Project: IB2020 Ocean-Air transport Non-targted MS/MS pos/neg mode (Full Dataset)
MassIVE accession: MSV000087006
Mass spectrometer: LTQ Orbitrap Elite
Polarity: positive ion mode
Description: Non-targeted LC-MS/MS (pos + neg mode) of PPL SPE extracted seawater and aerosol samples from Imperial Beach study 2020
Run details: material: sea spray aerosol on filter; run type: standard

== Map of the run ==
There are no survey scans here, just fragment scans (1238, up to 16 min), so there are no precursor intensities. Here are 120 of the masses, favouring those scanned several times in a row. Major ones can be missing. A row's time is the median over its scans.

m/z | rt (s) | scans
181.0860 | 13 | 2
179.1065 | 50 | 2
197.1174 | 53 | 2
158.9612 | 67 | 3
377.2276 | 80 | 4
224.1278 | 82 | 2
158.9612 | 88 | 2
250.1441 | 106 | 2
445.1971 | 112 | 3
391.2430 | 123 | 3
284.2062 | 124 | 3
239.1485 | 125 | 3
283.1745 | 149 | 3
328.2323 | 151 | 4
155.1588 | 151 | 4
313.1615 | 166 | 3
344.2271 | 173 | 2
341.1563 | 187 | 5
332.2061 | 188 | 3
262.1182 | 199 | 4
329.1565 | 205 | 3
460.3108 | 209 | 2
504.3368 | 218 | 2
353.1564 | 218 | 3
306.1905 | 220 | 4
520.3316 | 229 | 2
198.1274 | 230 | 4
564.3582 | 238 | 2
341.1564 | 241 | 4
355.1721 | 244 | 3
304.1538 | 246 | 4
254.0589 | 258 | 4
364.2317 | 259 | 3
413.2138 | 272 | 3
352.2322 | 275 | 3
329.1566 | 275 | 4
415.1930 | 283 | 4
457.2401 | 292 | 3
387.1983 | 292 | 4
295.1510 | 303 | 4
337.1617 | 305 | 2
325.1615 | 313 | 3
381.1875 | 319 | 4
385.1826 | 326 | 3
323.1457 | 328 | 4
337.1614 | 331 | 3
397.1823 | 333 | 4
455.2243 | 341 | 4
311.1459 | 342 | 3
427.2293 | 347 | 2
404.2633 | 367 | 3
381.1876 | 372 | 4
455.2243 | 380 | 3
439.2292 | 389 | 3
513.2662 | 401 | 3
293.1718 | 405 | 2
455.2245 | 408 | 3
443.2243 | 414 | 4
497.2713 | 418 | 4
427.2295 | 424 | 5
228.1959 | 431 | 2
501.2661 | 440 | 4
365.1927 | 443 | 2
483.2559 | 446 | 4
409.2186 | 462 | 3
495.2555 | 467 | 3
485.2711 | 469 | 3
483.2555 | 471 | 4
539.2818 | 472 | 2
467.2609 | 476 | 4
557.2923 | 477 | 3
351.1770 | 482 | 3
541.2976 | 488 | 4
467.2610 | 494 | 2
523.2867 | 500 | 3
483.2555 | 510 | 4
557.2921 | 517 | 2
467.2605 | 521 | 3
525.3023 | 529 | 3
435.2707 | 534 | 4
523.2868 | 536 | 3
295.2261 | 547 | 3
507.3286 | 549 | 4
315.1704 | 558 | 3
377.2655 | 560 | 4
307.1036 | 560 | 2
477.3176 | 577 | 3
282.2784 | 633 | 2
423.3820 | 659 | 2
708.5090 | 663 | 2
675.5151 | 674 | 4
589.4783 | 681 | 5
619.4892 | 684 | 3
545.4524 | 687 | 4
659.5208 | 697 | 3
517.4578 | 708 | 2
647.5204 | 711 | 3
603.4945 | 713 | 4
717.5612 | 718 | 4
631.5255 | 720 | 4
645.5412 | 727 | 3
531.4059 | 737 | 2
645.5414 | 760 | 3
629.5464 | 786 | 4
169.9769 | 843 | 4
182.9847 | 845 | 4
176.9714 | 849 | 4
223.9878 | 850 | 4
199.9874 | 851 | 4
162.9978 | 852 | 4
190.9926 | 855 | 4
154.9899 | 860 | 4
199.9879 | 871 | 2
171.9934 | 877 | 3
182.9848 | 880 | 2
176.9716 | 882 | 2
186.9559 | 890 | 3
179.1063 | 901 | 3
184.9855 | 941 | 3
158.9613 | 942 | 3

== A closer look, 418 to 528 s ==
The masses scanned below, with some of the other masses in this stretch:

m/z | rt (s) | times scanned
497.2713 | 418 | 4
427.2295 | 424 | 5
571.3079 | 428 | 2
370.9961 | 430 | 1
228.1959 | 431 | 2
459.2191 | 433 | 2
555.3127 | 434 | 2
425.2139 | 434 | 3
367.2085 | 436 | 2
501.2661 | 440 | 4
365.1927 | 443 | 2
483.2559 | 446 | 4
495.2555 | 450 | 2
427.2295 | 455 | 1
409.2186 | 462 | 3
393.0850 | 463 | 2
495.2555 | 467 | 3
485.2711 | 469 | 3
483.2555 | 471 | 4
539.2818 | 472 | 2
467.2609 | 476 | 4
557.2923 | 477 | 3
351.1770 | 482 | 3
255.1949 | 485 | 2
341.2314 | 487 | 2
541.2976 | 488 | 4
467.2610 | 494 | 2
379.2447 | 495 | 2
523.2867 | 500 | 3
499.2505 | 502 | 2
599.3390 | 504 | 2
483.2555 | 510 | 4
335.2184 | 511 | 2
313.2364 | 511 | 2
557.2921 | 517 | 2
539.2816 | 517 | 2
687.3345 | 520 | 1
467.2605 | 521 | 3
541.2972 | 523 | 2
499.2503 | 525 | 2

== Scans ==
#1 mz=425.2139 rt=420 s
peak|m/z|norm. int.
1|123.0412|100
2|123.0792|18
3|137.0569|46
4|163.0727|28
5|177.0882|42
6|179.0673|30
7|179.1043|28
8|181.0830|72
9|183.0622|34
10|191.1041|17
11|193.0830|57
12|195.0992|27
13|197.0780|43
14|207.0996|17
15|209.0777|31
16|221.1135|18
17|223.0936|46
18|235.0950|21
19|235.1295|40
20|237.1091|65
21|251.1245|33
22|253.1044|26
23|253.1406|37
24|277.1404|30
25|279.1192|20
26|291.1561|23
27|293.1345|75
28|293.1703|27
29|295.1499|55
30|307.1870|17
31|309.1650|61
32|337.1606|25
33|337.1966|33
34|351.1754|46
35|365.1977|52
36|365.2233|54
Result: Candidate ion formulas, none certain: C20H34NaO8+, score 0.20.

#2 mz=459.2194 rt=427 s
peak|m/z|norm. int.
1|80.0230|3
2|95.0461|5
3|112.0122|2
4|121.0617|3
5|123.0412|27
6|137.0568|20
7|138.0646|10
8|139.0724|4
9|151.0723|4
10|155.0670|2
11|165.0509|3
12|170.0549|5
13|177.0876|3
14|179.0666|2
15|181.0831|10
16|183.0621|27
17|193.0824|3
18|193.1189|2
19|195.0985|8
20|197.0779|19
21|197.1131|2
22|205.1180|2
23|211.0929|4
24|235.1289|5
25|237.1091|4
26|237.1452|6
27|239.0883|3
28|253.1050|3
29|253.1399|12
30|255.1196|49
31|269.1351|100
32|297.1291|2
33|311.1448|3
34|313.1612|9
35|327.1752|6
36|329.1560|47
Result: Tentative composition C20H36NaO10+. Estimated probability 0.59.
Fragment ions:
- 95.0461 C4H8NaO+
- 137.0568 C6H10NaO2+
- 181.0831 C8H14NaO3+
- 183.0621 C7H12NaO4+
- 195.0985 C9H16NaO3+
- 197.0779 C8H14NaO4+
- 235.1289 C12H20NaO3+
- 237.1091 C11H18NaO4+
- 237.1452 C12H22NaO3+
- 253.1399 C12H22NaO4+
- 255.1196 C11H20NaO5+
- 269.1351 C12H22NaO5+
- 313.1612 C14H26NaO6+
- 329.1560 C14H26NaO7+

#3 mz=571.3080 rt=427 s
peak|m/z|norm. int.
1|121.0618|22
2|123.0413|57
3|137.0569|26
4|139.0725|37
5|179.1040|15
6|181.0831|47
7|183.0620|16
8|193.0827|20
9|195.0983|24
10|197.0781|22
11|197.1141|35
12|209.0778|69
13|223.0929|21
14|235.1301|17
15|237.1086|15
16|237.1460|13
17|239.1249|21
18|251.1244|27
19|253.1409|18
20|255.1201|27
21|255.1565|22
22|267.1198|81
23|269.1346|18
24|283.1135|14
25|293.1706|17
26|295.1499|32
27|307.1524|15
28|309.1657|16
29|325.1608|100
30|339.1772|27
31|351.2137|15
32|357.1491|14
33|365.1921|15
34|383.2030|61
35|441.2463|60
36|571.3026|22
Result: Candidate ion formulas, none certain: C27H48NaO11+, score 0.23.

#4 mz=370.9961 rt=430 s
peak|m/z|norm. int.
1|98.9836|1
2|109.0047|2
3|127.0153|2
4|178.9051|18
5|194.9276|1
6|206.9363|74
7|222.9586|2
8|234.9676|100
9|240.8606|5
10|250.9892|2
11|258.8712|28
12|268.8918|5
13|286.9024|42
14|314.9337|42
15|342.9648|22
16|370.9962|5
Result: Reads as inorganic or metal-containing ion. Estimated probability 0.80.

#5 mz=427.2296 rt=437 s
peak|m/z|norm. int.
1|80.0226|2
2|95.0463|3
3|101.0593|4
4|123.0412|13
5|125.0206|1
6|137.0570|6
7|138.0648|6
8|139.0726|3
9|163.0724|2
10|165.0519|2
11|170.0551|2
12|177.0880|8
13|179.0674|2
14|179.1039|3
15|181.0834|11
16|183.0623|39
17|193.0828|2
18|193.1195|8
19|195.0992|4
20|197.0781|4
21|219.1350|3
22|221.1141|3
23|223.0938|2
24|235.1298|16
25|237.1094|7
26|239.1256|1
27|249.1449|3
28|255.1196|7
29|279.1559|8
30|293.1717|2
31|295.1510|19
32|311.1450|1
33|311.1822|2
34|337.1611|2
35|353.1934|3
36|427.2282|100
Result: Likely formula C20H36O8 ([M+Na]+, ion C20H36NaO8+). Estimated probability 0.94.
Fragment ions:
- 95.0463 C4H8NaO+
- 101.0593 C5H9O2+
- 137.0570 C6H10NaO2+
- 139.0726 C6H12NaO2+
- 163.0724 C8H12NaO2+
- 177.0880 C9H14NaO2+
- 179.0674 C8H12NaO3+
- 179.1039 C9H16NaO2+
- 181.0834 C8H14NaO3+
- 183.0623 C7H12NaO4+
- 193.1195 C10H18NaO2+
- 195.0992 C9H16NaO3+
- 197.0781 C8H14NaO4+
- 219.1350 C12H20NaO2+
- 221.1141 C11H18NaO3+
- 223.0938 C10H16NaO4+
- 235.1298 C12H20NaO3+
- 237.1094 C11H18NaO4+
- 249.1449 C13H22NaO3+
- 255.1196 C11H20NaO5+
- 279.1559 C14H24NaO4+
- 293.1717 C15H26NaO4+
- 295.1510 C14H24NaO5+
- 311.1822 C15H28NaO5+
- 337.1611 C16H26NaO6+
- 427.2282 C20H36NaO8+ (precursor)

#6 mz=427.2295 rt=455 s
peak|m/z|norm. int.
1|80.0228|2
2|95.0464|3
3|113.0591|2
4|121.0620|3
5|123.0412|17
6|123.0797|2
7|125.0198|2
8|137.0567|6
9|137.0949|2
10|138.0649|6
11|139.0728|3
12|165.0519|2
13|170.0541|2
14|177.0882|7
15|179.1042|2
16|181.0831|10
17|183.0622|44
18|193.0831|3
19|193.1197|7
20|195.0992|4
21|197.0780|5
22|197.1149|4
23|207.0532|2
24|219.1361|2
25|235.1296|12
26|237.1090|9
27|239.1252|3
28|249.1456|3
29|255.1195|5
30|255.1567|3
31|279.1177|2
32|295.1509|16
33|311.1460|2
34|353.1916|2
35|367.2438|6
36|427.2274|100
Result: Likely formula C20H36O8 ([M+Na]+, ion C20H36NaO8+). Estimated probability 0.93.
Fragment ions:
- 95.0464 C4H8NaO+
- 113.0591 C6H9O2+
- 121.0620 C6H10NaO+
- 123.0797 C8H11O+
- 125.0198 C4H6NaO3+
- 137.0567 C6H10NaO2+
- 139.0728 C6H12NaO2+
- 165.0519 C7H10NaO3+
- 177.0882 C9H14NaO2+
- 179.1042 C9H16NaO2+
- 181.0831 C8H14NaO3+
- 183.0622 C7H12NaO4+
- 193.0831 C9H14NaO3+
- 193.1197 C10H18NaO2+
- 195.0992 C9H16NaO3+
- 197.0780 C8H14NaO4+
- 197.1149 C9H18NaO3+
- 235.1296 C12H20NaO3+
- 237.1090 C11H18NaO4+
- 239.1252 C11H20NaO4+
- 249.1456 C13H22NaO3+
- 255.1195 C11H20NaO5+
- 255.1567 C12H24NaO4+
- 295.1509 C14H24NaO5+
- 311.1460 C14H24NaO6+
- 353.1916 C17H30NaO6+
- 427.2274 C20H36NaO8+ (precursor)

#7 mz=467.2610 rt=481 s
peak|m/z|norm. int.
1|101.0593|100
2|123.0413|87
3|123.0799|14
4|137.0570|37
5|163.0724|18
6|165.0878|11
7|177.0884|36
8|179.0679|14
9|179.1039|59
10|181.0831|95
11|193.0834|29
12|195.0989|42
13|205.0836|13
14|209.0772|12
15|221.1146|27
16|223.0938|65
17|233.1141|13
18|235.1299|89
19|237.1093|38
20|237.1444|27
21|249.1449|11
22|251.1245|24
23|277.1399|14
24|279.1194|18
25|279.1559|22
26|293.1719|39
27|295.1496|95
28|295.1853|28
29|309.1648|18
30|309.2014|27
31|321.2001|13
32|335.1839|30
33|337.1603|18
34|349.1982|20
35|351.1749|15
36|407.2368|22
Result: Level 4: C21H34N6O6 | [M+H]+.
Fragment ions:
- 101.0593 C5H9O2+
- 123.0799 C8H11O+
- 163.0724 C6H7N6+
- 165.0878 C6H9N6+
- 177.0884 C7H9N6+
- 179.1039 C7H11N6+
- 181.0831 C6H9N6O+
- 193.0834 C7H9N6O+
- 195.0989 C7H11N6O+
- 205.0836 C10H11N3O2+•
- 209.0772 C7H9N6O2+
- 221.1146 C9H13N6O+
- 223.0938 C8H11N6O2+
- 233.1141 C10H13N6O+
- 235.1299 C10H15N6O+
- 237.1093 C9H13N6O2+
- 249.1449 C11H17N6O+
- 251.1245 C10H15N6O2+
- 277.1399 C12H17N6O2+
- 279.1194 C11H15N6O3+
- 279.1559 C12H19N6O2+
- 293.1719 C13H21N6O2+
- 295.1496 C12H19N6O3+
- 295.1853 C12H27N2O6+
- 309.1648 C13H21N6O3+
- 321.2001 C14H29N2O6+
- 337.1603 C14H21N6O4+

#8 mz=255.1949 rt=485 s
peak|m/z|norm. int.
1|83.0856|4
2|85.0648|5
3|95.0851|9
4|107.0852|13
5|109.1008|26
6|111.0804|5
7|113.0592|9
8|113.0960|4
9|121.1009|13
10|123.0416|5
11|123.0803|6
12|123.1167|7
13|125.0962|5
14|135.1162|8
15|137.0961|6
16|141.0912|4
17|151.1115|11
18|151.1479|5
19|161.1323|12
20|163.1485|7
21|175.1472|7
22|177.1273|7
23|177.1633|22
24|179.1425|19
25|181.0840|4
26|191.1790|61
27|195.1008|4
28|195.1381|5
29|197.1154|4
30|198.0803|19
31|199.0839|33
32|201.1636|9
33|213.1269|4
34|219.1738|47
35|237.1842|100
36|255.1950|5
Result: Ion formula C15H27O3+; adduct and structure open. Estimated probability 1.00.
Fragment ions:
- 83.0856 C6H11+
- 85.0648 C5H9O+
- 95.0851 C7H11+
- 107.0852 C8H11+
- 109.1008 C8H13+
- 111.0804 C7H11O+
- 113.0592 C6H9O2+
- 121.1009 C9H13+
- 123.0803 C8H11O+
- 123.1167 C9H15+
- 125.0962 C8H13O+
- 135.1162 C10H15+
- 137.0961 C9H13O+
- 151.1115 C10H15O+
- 151.1479 C11H19+
- 161.1323 C12H17+
- 175.1472 C13H19+
- 177.1273 C12H17O+
- 177.1633 C13H21+
- 179.1425 C12H19O+
- 191.1790 C14H23+
- 195.1381 C12H19O2+
- 201.1636 C15H21+
- 219.1738 C15H23O+
- 237.1842 C15H25O2+
- 255.1950 C15H27O3+ (precursor)

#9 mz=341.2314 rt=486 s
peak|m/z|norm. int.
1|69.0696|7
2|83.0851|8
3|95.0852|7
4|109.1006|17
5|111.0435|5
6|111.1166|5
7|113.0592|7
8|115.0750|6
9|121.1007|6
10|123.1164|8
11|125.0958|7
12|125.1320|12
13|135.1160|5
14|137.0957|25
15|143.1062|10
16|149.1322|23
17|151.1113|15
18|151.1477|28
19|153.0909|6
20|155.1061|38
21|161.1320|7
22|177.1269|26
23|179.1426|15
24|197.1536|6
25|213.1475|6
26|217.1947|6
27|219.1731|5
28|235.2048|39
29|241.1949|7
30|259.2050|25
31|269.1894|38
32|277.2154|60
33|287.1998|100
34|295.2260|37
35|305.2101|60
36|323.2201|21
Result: Ion formula C19H33O5+; adduct and structure open. Estimated probability 0.92.
Fragment ions:
- 69.0696 C5H9+
- 83.0851 C6H11+
- 95.0852 C7H11+
- 109.1006 C8H13+
- 111.0435 C6H7O2+
- 111.1166 C8H15+
- 113.0592 C6H9O2+
- 115.0750 C6H11O2+
- 121.1007 C9H13+
- 123.1164 C9H15+
- 125.0958 C8H13O+
- 125.1320 C9H17+
- 135.1160 C10H15+
- 137.0957 C9H13O+
- 143.1062 C8H15O2+
- 149.1322 C11H17+
- 151.1113 C10H15O+
- 151.1477 C11H19+
- 153.0909 C9H13O2+
- 155.1061 C9H15O2+
- 161.1320 C12H17+
- 177.1269 C12H17O+
- 179.1426 C12H19O+
- 197.1536 C12H21O2+
- 213.1475 C12H21O3+
- 217.1947 C16H25+
- 219.1731 C15H23O+
- 235.2048 C16H27O+
- 241.1949 C18H25+
- 259.2050 C18H27O+
- 269.1894 C19H25O+
- 277.2154 C18H29O2+
- 287.1998 C19H27O2+
- 295.2260 C18H31O3+
- 305.2101 C19H29O3+
- 323.2201 C19H31O4+

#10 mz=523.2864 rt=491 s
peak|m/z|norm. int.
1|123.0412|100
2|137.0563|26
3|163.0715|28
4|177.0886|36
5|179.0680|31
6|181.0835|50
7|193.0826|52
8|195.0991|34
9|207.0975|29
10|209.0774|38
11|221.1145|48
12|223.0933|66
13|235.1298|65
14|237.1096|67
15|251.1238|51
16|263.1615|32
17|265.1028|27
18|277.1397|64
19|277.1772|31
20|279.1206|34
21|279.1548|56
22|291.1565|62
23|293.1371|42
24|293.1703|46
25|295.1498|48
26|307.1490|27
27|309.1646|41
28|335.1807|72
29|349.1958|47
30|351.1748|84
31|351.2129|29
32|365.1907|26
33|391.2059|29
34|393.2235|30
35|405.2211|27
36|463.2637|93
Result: Likely formula C26H44O9 ([M+Na]+, ion C26H44NaO9+). Estimated probability 0.80.
Fragment ions:
- 137.0563 C6H10NaO2+
- 163.0715 C8H12NaO2+
- 177.0886 C9H14NaO2+
- 179.0680 C8H12NaO3+
- 181.0835 C8H14NaO3+
- 193.0826 C9H14NaO3+
- 195.0991 C9H16NaO3+
- 207.0975 C10H16NaO3+
- 209.0774 C9H14NaO4+
- 221.1145 C11H18NaO3+
- 223.0933 C10H16NaO4+
- 235.1298 C12H20NaO3+
- 237.1096 C11H18NaO4+
- 251.1238 C12H20NaO4+
- 263.1615 C14H24NaO3+
- 265.1028 C12H18NaO5+
- 277.1397 C14H22NaO4+
- 277.1772 C15H26NaO3+
- 279.1548 C14H24NaO4+
- 291.1565 C15H24NaO4+
- 293.1371 C16H21O5+
- 293.1703 C15H26NaO4+
- 295.1498 C14H24NaO5+
- 335.1807 C17H28NaO5+
- 351.2129 C18H32NaO5+
- 393.2235 C20H34NaO6+
- 463.2637 C24H40NaO7+

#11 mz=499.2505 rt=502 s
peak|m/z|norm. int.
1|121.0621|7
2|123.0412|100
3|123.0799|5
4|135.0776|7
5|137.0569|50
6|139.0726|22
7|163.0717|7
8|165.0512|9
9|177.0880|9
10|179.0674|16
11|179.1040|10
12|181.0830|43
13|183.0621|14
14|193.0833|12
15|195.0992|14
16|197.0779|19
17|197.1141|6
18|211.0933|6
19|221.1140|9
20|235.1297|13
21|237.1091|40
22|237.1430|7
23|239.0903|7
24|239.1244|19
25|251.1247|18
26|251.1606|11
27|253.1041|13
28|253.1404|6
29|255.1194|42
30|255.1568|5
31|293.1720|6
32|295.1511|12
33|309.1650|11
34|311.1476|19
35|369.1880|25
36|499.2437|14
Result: Tentative composition C23H40NaO10+. Another ion of the same compound would help confirm this. Estimated probability 0.63.
Fragment ions:
- 121.0621 C6H10NaO+
- 123.0799 C8H11O+
- 135.0776 C7H12NaO+
- 137.0569 C6H10NaO2+
- 139.0726 C6H12NaO2+
- 163.0717 C8H12NaO2+
- 165.0512 C7H10NaO3+
- 177.0880 C9H14NaO2+
- 179.0674 C8H12NaO3+
- 179.1040 C9H16NaO2+
- 181.0830 C8H14NaO3+
- 183.0621 C7H12NaO4+
- 193.0833 C9H14NaO3+
- 195.0992 C9H16NaO3+
- 197.0779 C8H14NaO4+
- 197.1141 C9H18NaO3+
- 211.0933 C9H16NaO4+
- 221.1140 C11H18NaO3+
- 235.1297 C12H20NaO3+
- 237.1091 C11H18NaO4+
- 239.0903 C12H15O5+
- 239.1244 C11H20NaO4+
- 251.1247 C12H20NaO4+
- 251.1606 C13H24NaO3+
- 253.1041 C11H18NaO5+
- 253.1404 C12H22NaO4+
- 255.1194 C11H20NaO5+
- 293.1720 C15H26NaO4+
- 295.1511 C14H24NaO5+
- 311.1476 C16H23O6+
- 369.1880 C17H30NaO7+
- 499.2437 C23H40NaO10+ (precursor)

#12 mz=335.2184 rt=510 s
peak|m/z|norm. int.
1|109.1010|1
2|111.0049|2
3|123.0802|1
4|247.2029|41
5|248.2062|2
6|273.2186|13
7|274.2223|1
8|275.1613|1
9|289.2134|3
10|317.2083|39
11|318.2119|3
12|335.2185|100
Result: Likely formula C18H32O4 ([M+Na]+, ion C18H32NaO4+). Estimated probability 0.99.
Fragment ions:
- 111.0049 C3H4NaO3+
- 247.2029 C15H28NaO+
- 273.2186 C17H30NaO+
- 289.2134 C17H30NaO2+
- 317.2083 C18H30NaO3+
- 335.2185 C18H32NaO4+ (precursor)

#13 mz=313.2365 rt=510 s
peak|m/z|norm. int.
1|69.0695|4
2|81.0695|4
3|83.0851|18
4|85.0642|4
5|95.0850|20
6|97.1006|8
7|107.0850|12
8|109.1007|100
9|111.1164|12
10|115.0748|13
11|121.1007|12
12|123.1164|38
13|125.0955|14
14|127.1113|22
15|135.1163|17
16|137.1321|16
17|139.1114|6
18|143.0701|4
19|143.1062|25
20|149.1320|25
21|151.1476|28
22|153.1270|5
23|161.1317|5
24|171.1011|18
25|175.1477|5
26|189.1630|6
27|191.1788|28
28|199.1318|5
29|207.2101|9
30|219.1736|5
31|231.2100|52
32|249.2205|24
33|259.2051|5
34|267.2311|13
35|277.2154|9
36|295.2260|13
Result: Appears at about the same time as scan 12, and together they fit one molecule, C18H32O4, as [M+Na]+ there and [M+H]+ here. So this ion is probably C18H33O4+.
Fragment ions:
- 69.0695 C5H9+
- 81.0695 C6H9+
- 83.0851 C6H11+
- 85.0642 C5H9O+
- 95.0850 C7H11+
- 97.1006 C7H13+
- 107.0850 C8H11+
- 109.1007 C8H13+
- 111.1164 C8H15+
- 115.0748 C6H11O2+
- 121.1007 C9H13+
- 123.1164 C9H15+
- 125.0955 C8H13O+
- 127.1113 C8H15O+
- 135.1163 C10H15+
- 137.1321 C10H17+
- 139.1114 C9H15O+
- 143.0701 C7H11O3+
- 143.1062 C8H15O2+
- 149.1320 C11H17+
- 151.1476 C11H19+
- 153.1270 C10H17O+
- 161.1317 C12H17+
- 171.1011 C9H15O3+
- 191.1788 C14H23+
- 199.1318 C11H19O3+
- 207.2101 C15H27+
- 219.1736 C15H23O+
- 231.2100 C17H27+
- 249.2205 C17H29O+
- 259.2051 C18H27O+
- 267.2311 C17H31O2+
- 277.2154 C18H29O2+
- 295.2260 C18H31O3+

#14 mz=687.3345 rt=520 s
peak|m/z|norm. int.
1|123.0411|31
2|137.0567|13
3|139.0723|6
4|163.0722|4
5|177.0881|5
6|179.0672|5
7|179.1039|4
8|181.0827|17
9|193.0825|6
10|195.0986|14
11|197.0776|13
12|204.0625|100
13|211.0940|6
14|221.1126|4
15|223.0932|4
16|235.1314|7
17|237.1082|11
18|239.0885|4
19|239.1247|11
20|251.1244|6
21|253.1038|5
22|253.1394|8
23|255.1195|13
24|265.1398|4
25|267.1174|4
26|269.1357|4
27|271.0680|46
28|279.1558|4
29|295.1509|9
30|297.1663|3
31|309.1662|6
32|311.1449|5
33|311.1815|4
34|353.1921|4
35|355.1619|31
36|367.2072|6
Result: Ion formula C36H48N4NaO8+; adduct and structure open. This scan alone may not settle the call. Estimated probability 0.95.
Fragment ions:
- 137.0567 C6H10NaO2+
- 139.0723 C6H12NaO2+
- 177.0881 C9H14NaO2+
- 179.0672 C8H12NaO3+
- 179.1039 C9H16NaO2+
- 181.0827 C8H14NaO3+
- 193.0825 C9H14NaO3+
- 195.0986 C9H16NaO3+
- 197.0776 C8H14NaO4+
- 204.0625 C9H11NNaO3+
- 221.1126 C8H17N2O5+
- 235.1314 C14H19O3+
- 239.1247 C11H20NaO4+
- 251.1244 C12H20NaO4+
- 253.1038 C11H18NaO5+
- 255.1195 C11H20NaO5+
- 271.0680 C12H12N2NaO4+
- 309.1662 C15H26NaO5+
- 311.1449 C14H24NaO6+
- 353.1921 C17H30NaO6+
- 355.1619 C18H24N2NaO4+

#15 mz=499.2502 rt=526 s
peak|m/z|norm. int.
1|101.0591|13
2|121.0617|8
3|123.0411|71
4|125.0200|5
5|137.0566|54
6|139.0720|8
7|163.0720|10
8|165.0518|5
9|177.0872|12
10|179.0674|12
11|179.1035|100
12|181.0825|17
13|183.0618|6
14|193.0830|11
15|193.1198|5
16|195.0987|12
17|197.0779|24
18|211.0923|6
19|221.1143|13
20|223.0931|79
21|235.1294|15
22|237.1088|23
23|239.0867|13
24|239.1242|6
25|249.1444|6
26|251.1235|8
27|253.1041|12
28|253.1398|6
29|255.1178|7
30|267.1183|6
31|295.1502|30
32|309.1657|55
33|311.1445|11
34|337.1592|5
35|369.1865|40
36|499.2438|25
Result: Tentative composition C23H40NaO10+. Another ion of the same compound would help confirm this. Estimated probability 0.69.
Fragment ions:
- 101.0591 C5H9O2+
- 121.0617 C6H10NaO+
- 125.0200 C4H6NaO3+
- 137.0566 C6H10NaO2+
- 139.0720 C6H12NaO2+
- 163.0720 C8H12NaO2+
- 165.0518 C7H10NaO3+
- 177.0872 C9H14NaO2+
- 179.0674 C8H12NaO3+
- 179.1035 C9H16NaO2+
- 181.0825 C8H14NaO3+
- 183.0618 C7H12NaO4+
- 193.0830 C9H14NaO3+
- 193.1198 C10H18NaO2+
- 195.0987 C9H16NaO3+
- 197.0779 C8H14NaO4+
- 221.1143 C11H18NaO3+
- 223.0931 C10H16NaO4+
- 235.1294 C12H20NaO3+
- 237.1088 C11H18NaO4+
- 239.1242 C11H20NaO4+
- 249.1444 C13H22NaO3+
- 251.1235 C12H20NaO4+
- 253.1041 C11H18NaO5+
- 253.1398 C12H22NaO4+
- 295.1502 C14H24NaO5+
- 309.1657 C15H26NaO5+
- 311.1445 C14H24NaO6+
- 369.1865 C17H30NaO7+
- 499.2438 C23H40NaO10+ (precursor)

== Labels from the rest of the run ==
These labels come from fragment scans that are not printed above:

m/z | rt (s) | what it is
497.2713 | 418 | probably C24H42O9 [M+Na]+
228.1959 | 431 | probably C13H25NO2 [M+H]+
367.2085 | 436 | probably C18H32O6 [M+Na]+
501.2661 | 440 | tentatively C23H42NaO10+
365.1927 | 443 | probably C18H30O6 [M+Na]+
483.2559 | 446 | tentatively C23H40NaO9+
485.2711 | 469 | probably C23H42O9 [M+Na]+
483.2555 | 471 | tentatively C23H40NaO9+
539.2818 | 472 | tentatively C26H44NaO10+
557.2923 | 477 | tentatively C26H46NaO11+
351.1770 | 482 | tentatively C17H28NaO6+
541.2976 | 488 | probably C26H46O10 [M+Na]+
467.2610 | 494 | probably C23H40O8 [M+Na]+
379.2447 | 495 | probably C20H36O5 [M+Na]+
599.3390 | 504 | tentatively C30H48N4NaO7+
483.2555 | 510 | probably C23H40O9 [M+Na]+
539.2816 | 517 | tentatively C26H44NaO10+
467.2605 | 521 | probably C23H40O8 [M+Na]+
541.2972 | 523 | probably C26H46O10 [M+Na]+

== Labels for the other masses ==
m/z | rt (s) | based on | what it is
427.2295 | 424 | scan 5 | probably C20H36O8 [M+Na]+
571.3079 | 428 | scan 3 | unknown
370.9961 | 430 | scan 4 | probably an inorganic or metal-containing ion
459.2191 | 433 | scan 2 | tentatively C20H36NaO10+
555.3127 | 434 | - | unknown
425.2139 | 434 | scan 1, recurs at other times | unknown (perhaps background, or a peak's tail)
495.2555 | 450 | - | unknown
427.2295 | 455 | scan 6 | probably C20H36O8 [M+Na]+
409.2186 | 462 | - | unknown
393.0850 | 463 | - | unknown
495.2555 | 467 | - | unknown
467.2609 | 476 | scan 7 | probably C21H34N6O6 [M+H]+
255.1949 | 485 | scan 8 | C15H27O3+
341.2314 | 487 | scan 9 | C19H33O5+
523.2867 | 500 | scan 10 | probably C26H44O9 [M+Na]+
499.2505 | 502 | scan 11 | tentatively C23H40NaO10+
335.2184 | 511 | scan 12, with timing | probably [M+Na]+ of the molecule that gives 313.2364 (C18H32O4)
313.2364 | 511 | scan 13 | probably C18H32O4 [M+H]+
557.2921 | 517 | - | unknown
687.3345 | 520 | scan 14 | probably C36H48N4NaO8+
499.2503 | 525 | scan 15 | tentatively C23H40NaO10+

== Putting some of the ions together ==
- At 511 s, 2 masses probably come from one molecule, C18H32O4: 313.2364 [M+H]+ and 335.2184 [M+Na]+.